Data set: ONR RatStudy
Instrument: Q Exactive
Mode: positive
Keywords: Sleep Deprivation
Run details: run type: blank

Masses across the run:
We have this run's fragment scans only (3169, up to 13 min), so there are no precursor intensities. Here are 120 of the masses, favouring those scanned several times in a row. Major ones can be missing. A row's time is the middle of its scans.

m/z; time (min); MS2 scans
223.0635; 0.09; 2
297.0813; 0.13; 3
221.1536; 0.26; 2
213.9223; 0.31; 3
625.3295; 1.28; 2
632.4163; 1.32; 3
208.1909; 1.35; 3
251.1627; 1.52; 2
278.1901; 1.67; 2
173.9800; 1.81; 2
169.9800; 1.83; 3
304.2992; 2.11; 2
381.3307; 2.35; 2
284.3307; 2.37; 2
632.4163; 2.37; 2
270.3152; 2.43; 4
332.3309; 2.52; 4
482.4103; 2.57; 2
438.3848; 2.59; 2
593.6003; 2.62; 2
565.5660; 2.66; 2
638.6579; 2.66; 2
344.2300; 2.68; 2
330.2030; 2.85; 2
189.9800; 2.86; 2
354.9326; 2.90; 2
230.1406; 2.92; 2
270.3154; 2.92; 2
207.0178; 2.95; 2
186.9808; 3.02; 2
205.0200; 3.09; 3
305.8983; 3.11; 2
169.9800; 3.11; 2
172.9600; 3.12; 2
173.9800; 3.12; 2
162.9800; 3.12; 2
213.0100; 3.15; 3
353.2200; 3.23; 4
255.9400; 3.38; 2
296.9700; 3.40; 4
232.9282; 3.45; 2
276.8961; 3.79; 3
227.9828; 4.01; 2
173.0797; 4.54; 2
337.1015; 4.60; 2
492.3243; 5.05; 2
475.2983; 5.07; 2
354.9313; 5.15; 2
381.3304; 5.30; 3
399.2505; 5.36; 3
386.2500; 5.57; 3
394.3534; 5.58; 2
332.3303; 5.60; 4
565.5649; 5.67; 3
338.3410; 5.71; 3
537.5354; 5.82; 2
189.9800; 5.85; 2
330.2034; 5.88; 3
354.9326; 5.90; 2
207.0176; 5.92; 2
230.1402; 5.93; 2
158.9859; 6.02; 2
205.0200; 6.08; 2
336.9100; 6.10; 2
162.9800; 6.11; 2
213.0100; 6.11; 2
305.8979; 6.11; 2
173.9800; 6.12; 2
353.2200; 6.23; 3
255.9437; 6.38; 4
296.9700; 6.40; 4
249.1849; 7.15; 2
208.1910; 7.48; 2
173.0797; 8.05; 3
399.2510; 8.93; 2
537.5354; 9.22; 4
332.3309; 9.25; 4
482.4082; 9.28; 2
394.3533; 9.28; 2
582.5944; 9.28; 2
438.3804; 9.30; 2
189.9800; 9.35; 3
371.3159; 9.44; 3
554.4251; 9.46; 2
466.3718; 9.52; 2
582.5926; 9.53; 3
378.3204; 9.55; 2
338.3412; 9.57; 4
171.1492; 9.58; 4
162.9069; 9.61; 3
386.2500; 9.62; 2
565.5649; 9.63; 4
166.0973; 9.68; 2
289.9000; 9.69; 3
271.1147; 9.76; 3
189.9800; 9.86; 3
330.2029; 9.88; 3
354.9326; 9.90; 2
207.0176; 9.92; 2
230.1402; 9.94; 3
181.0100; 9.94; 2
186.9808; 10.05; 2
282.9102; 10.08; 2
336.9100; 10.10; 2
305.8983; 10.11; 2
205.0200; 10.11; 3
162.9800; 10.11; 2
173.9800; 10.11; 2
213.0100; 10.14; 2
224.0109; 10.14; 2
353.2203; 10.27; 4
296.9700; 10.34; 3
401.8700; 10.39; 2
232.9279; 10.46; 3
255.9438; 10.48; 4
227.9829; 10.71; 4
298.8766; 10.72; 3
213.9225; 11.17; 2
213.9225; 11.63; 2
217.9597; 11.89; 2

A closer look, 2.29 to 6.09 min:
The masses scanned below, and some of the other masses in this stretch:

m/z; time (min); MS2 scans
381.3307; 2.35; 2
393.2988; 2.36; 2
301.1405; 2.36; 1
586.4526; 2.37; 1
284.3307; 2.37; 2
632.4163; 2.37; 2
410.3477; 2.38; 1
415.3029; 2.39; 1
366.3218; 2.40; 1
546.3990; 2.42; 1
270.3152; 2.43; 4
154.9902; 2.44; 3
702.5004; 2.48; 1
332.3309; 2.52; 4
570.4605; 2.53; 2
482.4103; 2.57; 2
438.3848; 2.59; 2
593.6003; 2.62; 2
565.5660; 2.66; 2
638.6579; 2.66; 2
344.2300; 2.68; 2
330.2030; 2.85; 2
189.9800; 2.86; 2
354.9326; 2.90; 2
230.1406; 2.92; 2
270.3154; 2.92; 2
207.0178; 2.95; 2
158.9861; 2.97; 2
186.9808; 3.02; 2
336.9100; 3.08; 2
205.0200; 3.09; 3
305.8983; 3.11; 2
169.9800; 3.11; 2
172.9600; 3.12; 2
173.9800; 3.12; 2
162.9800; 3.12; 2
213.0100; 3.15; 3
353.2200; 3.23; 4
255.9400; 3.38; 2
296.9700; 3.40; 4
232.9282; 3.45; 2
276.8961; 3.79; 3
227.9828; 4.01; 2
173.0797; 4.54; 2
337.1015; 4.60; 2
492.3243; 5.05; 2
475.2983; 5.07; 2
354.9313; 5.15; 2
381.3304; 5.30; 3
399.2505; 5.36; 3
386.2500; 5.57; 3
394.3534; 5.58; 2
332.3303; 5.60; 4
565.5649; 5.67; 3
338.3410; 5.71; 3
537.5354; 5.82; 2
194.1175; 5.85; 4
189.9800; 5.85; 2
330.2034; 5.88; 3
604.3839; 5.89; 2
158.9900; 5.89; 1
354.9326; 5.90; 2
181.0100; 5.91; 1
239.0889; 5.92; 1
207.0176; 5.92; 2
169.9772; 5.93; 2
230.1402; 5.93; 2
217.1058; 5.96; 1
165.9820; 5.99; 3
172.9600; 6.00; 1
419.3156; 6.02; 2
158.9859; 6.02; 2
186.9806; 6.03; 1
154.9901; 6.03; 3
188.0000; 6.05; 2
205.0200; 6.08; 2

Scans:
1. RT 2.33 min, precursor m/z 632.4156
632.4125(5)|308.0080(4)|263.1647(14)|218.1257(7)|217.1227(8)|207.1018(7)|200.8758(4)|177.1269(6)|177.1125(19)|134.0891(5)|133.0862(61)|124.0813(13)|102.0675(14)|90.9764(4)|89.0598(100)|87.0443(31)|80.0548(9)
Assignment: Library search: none. Formula: undetermined.

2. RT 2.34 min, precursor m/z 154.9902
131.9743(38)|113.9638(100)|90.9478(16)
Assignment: Reads as iron adduct ion (FeC4H7N2O+).

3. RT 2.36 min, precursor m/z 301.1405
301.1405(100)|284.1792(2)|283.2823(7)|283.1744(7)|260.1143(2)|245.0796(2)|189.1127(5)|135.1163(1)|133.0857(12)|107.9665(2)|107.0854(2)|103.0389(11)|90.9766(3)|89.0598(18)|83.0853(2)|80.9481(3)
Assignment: Tentative composition C16H22NaO4+.
Peak formulas, by exact mass:
301.1405 C16H22NaO4+ precursor
245.0796 C12H14NaO4+ (loss of C4H8)
189.1127 C9H17O4+
135.1163 C10H15+
107.0854 C8H11+
103.0389 C4H7O3+
83.0853 C6H11+
Candidates for C16H22O4 [M+Na]+, with the chance of each:
0.13 Dibutyl phthalate, CCCCOC(=O)c1ccccc1C(=O)OCCCC
0.87 something else

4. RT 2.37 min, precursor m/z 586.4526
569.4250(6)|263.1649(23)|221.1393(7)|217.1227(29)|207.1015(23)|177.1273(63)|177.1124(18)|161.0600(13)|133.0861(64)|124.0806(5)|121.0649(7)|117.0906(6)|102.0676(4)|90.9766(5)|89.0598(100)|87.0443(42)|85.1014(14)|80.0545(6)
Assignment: Tentative composition C29H64NO10+.
Peak formulas, by exact mass:
569.4250 C29H61O10+ (loss of NH3)
263.1649 C16H23O3+
221.1393 C10H21O5+
217.1227 C14H17O2+
207.1015 C12H15O3+
177.1273 C12H17O+
177.1124 C8H17O4+
161.0600 C10H9O2+
133.0861 C6H13O3+
121.0649 C8H9O+
117.0906 C6H13O2+
89.0598 C4H9O2+
87.0443 C4H7O2+
85.1014 C6H13+
Candidates for C29H60O10 [M+NH4]+, with the chance of each:
0.14 CCCCCCCCCCCOCCOCCOCCOCCOCCOCCOCCOCCOCCO
0.86 something else

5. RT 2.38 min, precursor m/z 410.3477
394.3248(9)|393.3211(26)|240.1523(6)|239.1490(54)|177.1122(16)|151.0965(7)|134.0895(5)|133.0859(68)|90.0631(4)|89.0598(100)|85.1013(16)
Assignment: Tentatively 2-[2-[2-[2-(2-undecoxyethoxy)ethoxy]ethoxy]ethoxy]ethanol, CCCCCCCCCCCOCCOCCOCCOCCOCCO or a related isomer (C21H44O6, [M+NH4]+). Likely class: Organooxygen compounds.
Peak formulas, by exact mass:
393.3211 C21H45O6+ (loss of NH3)
239.1490 C10H23O6+
151.0965 C6H15O4+
85.1013 C6H13+
Candidates for C21H44O6 [M+NH4]+, with the chance of each:
0.39 2-[2-[2-[2-(2-undecoxyethoxy)ethoxy]ethoxy]ethoxy]ethanol, CCCCCCCCCCCOCCOCCOCCOCCOCCO
0.05 CC(C)CCCCCCCCOCCOCCOCCOCCOCCO
0.56 something else

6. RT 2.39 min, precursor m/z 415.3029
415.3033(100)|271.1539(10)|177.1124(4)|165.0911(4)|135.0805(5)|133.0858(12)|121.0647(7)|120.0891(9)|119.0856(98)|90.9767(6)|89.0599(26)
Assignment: Appears at about the same time as scan 5, and the two masses fit one molecule, C21H44O6, as [M+NH4]+ there and [M+Na]+ here. Tentatively 2-[2-[2-[2-(2-undecoxyethoxy)ethoxy]ethoxy]ethoxy]ethanol, CCCCCCCCCCCOCCOCCOCCOCCOCCO or a related isomer (C21H44O6, [M+Na]+). Likely class: Organooxygen compounds. This ion alone may not settle the call.
Peak formulas, by exact mass:
415.3033 C21H44NaO6+ precursor
165.0911 C10H13O2+
135.0805 C9H11O+
121.0647 C8H9O+
119.0856 C9H11+

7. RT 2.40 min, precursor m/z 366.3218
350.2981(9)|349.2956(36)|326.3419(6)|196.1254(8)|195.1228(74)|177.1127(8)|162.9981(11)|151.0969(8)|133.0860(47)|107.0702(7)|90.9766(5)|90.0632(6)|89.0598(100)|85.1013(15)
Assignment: Tentatively 2-[2-[2-(2-undecoxyethoxy)ethoxy]ethoxy]ethanol, CCCCCCCCCCCOCCOCCOCCOCCO or a related isomer (C19H40O5, [M+NH4]+). Likely class: Organooxygen compounds.
Peak formulas, by exact mass:
349.2956 C19H41O5+ (loss of NH3)
195.1228 C8H19O5+
151.0969 C6H15O4+
107.0702 C4H11O3+
85.1013 C6H13+
Candidates for C19H40O5 [M+NH4]+, with the chance of each:
0.31 2-[2-[2-(2-undecoxyethoxy)ethoxy]ethoxy]ethanol, CCCCCCCCCCCOCCOCCOCCOCCO
0.69 something else

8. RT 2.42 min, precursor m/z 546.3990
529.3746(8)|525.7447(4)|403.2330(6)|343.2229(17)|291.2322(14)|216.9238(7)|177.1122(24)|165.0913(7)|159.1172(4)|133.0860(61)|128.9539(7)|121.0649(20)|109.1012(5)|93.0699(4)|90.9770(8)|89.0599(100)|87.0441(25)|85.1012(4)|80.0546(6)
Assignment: Tentatively CCCCCCCCCc1ccc(OCCOCCOCCOCCOCCOCCOCCO)cc1 or a related isomer (C29H52O8, [M+NH4]+).
Peak formulas, by exact mass:
529.3746 C29H53O8+ (loss of NH3)
403.2330 C20H35O8+
291.2322 C19H31O2+
165.0913 C10H13O2+
159.1172 C12H15+
121.0649 C8H9O+
109.1012 C8H13+
93.0699 C7H9+
87.0441 C4H7O2+
85.1012 C6H13+
Candidates for C29H52O8 [M+NH4]+, with the chance of each:
0.21 CCCCCCCCCc1ccc(OCCOCCOCCOCCOCCOCCOCCO)cc1
0.18 CCCCCCC(C)(C)c1ccc(OCCOCCOCCOCCOCCOCCOCCO)cc1
0.61 something else

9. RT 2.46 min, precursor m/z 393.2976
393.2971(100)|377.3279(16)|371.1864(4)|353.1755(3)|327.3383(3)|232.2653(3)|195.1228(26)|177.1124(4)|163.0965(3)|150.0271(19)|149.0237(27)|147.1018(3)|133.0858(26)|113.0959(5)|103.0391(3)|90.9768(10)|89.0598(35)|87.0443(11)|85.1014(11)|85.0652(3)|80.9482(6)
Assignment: Tentative composition C22H42NaO4+. This spectrum alone may not be enough to confirm it.

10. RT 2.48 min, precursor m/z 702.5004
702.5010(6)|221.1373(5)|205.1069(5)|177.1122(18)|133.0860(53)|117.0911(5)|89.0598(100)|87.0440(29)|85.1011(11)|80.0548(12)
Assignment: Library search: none. Formula: undetermined.

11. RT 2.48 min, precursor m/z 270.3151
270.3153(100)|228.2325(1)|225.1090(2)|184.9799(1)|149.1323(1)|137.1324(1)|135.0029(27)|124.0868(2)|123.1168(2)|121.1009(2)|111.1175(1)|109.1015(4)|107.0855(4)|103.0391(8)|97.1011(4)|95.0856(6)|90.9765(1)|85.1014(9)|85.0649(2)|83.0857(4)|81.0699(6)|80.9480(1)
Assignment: Ion formula C18H40N+; adduct and structure open. This scan alone may not settle the call.

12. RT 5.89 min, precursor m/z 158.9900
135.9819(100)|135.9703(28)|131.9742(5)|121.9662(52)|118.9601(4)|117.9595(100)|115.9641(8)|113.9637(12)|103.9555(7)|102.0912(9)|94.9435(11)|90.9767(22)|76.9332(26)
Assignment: Reads as inorganic or metal-containing ion.

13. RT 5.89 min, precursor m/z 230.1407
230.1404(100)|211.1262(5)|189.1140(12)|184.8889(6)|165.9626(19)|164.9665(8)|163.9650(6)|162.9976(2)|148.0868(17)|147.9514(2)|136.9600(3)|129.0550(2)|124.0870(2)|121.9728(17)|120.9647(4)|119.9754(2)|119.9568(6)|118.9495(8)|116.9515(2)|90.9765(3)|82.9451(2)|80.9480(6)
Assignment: Tentative composition C12H16N5+. This scan alone may not settle the call.

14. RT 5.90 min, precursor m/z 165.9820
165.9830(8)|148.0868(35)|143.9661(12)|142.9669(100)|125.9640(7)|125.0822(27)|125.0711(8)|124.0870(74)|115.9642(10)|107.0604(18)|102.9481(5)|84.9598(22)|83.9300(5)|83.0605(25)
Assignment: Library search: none. Formula: undetermined.

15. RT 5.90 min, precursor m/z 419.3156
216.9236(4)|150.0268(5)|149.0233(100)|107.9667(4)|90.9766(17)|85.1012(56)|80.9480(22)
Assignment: Tentatively Diisononyl phthalate, CC(C)CCCCCCOC(=O)c1ccccc1C(=O)OCCCCCCC(C)C or a related isomer (C26H42O4, [M+H]+). Likely class: Benzene and substituted derivatives.
Peak formulas, by exact mass:
149.0233 C8H5O3+
85.1012 C6H13+

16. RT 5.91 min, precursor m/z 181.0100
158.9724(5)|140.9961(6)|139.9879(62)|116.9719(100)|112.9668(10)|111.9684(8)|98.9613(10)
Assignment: Reads as inorganic or metal-containing ion.

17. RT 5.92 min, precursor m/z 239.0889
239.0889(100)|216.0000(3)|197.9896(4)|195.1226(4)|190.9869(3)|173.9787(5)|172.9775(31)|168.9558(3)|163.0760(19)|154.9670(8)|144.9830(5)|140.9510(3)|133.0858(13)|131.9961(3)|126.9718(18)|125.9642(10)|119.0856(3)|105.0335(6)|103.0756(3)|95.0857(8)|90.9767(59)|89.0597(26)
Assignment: Tentative composition C10H16NaO5+. This spectrum alone may not be enough to confirm it.

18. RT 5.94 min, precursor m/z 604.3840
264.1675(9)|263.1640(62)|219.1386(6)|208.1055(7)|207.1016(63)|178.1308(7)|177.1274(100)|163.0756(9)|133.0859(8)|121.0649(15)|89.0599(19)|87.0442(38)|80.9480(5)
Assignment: [M+NH4]+ of C34H50O8: Cc1cc(CCC(=O)OCCOCCOCCOC(=O)CCc2cc(C)c(O)c(C(C)(C)C)c2)cc(C(C)(C)C)c1O, or an isomer much like it. Likely class: Benzene and substituted derivatives.
Peak formulas, by exact mass:
263.1640 C16H23O3+
219.1386 C14H19O2+
207.1016 C12H15O3+
177.1274 C12H17O+
163.0756 C10H11O2+
121.0649 C8H9O+
87.0442 C4H7O2+
Candidates for C34H50O8 [M+NH4]+, with the chance of each:
0.42 Cc1cc(CCC(=O)OCCOCCOCCOC(=O)CCc2cc(C)c(O)c(C(C)(C)C)c2)cc(C(C)(C)C)c1O
0.58 something else

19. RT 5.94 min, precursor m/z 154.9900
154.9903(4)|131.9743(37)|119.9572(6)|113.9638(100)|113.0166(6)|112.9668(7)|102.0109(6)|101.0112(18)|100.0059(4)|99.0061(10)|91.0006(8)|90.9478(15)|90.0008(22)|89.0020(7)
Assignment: Reads as iron adduct ion (FeC4H7N2O+).

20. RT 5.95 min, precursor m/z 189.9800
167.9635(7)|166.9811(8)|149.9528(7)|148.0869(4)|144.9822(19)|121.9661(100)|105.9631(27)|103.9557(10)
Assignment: Reads as inorganic or metal-containing ion.

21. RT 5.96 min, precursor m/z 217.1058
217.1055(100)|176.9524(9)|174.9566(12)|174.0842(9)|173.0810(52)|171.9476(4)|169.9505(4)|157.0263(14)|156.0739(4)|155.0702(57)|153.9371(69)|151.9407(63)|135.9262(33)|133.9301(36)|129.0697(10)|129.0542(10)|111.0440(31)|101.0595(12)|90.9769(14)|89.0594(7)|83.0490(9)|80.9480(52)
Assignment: Tentative composition C10H17O5+. Some main peaks are unassigned, so the spectrum may be mixed.

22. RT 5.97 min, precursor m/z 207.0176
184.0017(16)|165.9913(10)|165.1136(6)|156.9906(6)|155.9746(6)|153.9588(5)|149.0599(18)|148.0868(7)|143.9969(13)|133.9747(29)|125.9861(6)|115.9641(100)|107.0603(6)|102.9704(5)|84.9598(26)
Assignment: Reads as inorganic or metal-containing ion.

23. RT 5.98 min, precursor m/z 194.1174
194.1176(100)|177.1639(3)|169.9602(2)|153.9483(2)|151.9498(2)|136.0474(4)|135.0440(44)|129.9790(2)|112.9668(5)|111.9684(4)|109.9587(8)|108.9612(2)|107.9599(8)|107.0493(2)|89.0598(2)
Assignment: Ion formula C11H16NO2+; adduct and structure open.
Peak formulas, by exact mass:
194.1176 C11H16NO2+ precursor
135.0440 C8H7O2+ (loss of C3H9N)
107.0493 C7H7O+ (loss of C4H9NO)

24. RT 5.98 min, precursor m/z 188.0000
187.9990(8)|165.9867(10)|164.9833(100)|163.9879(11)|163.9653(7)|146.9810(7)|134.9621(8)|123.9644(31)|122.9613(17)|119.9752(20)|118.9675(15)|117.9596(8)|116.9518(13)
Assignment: Reads as inorganic or metal-containing ion.

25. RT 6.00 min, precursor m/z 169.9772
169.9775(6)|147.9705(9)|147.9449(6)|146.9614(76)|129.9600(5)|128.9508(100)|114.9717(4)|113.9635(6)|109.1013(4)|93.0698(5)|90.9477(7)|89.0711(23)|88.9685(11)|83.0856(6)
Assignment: Reads as metal adduct ion.

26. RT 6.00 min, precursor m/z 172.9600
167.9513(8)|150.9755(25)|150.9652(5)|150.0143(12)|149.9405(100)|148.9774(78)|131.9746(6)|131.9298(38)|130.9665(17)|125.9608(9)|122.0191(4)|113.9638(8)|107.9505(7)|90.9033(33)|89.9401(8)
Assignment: Reads as inorganic or metal-containing ion.

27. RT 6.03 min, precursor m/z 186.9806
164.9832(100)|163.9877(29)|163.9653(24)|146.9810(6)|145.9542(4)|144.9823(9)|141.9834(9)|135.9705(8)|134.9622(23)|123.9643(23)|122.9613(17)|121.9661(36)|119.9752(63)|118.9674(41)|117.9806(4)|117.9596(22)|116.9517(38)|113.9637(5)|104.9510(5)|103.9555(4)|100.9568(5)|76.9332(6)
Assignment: Reads as inorganic or metal-containing ion.

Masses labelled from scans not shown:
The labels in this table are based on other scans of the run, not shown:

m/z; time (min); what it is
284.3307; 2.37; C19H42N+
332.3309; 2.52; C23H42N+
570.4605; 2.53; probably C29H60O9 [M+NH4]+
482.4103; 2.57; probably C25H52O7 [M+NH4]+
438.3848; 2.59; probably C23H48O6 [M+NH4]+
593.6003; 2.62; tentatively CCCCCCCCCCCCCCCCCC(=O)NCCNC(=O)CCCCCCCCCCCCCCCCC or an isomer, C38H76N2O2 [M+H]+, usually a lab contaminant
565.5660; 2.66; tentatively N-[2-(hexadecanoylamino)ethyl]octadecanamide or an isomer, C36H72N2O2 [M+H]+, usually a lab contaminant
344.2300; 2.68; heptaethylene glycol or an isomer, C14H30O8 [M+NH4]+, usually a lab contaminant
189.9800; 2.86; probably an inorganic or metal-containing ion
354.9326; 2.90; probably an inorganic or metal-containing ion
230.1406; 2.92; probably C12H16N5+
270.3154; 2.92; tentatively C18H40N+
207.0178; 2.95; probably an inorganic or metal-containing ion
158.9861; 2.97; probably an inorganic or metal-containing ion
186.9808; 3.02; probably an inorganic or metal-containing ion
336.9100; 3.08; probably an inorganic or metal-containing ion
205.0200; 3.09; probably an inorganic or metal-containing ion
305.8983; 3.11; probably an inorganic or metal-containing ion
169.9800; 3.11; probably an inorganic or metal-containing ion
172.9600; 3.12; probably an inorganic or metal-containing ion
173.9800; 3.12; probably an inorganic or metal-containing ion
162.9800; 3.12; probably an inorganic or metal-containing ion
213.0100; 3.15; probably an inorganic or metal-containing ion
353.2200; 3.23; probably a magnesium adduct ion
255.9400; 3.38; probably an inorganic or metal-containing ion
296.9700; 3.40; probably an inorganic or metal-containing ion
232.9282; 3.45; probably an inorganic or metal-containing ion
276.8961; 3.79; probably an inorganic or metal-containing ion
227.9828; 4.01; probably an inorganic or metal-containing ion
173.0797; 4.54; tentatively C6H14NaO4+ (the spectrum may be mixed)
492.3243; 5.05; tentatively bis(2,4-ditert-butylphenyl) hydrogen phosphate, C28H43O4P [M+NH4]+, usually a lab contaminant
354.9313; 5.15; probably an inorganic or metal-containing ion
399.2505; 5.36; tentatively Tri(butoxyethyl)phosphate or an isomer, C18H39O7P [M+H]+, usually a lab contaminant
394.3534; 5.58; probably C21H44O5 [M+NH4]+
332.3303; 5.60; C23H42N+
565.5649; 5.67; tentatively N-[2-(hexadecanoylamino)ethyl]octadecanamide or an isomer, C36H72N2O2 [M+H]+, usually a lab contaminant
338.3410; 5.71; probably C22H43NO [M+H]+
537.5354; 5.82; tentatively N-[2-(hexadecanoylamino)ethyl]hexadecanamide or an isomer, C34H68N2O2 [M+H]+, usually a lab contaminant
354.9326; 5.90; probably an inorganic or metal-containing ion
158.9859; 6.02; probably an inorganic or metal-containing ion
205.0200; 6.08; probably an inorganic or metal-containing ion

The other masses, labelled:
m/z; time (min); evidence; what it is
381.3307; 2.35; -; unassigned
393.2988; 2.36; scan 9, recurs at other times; tentatively C22H42NaO4+ (perhaps background, or a peak's tail)
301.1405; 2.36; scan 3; tentatively C16H22NaO4+
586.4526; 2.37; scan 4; tentatively C29H64NO10+, in a PEG-type series, so probably a contaminant
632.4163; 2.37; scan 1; unassigned
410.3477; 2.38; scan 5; tentatively 2-[2-[2-[2-(2-undecoxyethoxy)ethoxy]ethoxy]ethoxy]ethanol or an isomer, C21H44O6 [M+NH4]+, usually a lab contaminant
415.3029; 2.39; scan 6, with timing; probably [M+Na]+ of the molecule that gives 410.3477 (C21H44O6), usually a lab contaminant
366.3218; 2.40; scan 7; tentatively 2-[2-[2-(2-undecoxyethoxy)ethoxy]ethoxy]ethanol or an isomer, C19H40O5 [M+NH4]+, usually a lab contaminant
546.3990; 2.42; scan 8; tentatively CCCCCCCCCc1ccc(OCCOCCOCCOCCOCCOCCOCCO)cc1 or an isomer, C29H52O8 [M+NH4]+, usually a lab contaminant
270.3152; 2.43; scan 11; probably C18H40N+
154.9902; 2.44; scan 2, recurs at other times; probably an iron adduct ion (perhaps background, or a peak's tail)
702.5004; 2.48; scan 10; unassigned
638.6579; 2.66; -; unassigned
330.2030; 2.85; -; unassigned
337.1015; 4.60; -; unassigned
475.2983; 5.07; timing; probably [M+H]+ of the molecule that gives 492.3243 (C28H43O4P), usually a lab contaminant
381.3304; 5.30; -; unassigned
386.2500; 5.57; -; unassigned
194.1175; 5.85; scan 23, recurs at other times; C11H16NO2+ (perhaps background, or a peak's tail)
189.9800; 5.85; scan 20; probably an inorganic or metal-containing ion
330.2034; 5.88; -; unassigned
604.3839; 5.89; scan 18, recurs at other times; Cc1cc(CCC(=O)OCCOCCOCCOC(=O)CCc2cc(C)c(O)c(C(C)(C)C)c2)cc(C(C)(C)C)c1O or an isomer, C34H50O8 [M+NH4]+, usually a lab contaminant (perhaps background, or a peak's tail)
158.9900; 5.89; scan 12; probably an inorganic or metal-containing ion
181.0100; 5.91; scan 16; probably an inorganic or metal-containing ion
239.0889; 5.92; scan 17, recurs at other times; tentatively C10H16NaO5+ (perhaps background, or a peak's tail)
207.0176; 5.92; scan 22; probably an inorganic or metal-containing ion
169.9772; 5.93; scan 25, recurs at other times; probably a metal adduct ion (perhaps background, or a peak's tail)
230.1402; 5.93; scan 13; tentatively C12H16N5+
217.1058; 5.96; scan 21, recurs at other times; tentatively C10H17O5+ (the spectrum may be mixed) (perhaps background, or a peak's tail)
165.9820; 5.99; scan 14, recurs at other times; unassigned (perhaps background, or a peak's tail)
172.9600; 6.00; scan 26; probably an inorganic or metal-containing ion
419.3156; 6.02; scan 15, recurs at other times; tentatively Diisononyl phthalate or an isomer, C26H42O4 [M+H]+, usually a lab contaminant (perhaps background, or a peak's tail)
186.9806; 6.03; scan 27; probably an inorganic or metal-containing ion
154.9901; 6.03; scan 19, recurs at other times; probably an iron adduct ion (perhaps background, or a peak's tail)
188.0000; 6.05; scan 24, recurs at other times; probably an inorganic or metal-containing ion (perhaps background, or a peak's tail)

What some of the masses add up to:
- At 2.38 min, 2 masses probably come from one molecule, tentatively 2-[2-[2-[2-(2-undecoxyethoxy)ethoxy]ethoxy]ethoxy]ethanol or an isomer (C21H44O6), usually a lab contaminant: 410.3477 [M+NH4]+ and 415.3029 [M+Na]+.
- At 5.05 min, 2 masses probably come from one molecule, tentatively bis(2,4-ditert-butylphenyl) hydrogen phosphate (C28H43O4P), usually a lab contaminant: 492.3243 [M+NH4]+ and 475.2983 [M+H]+.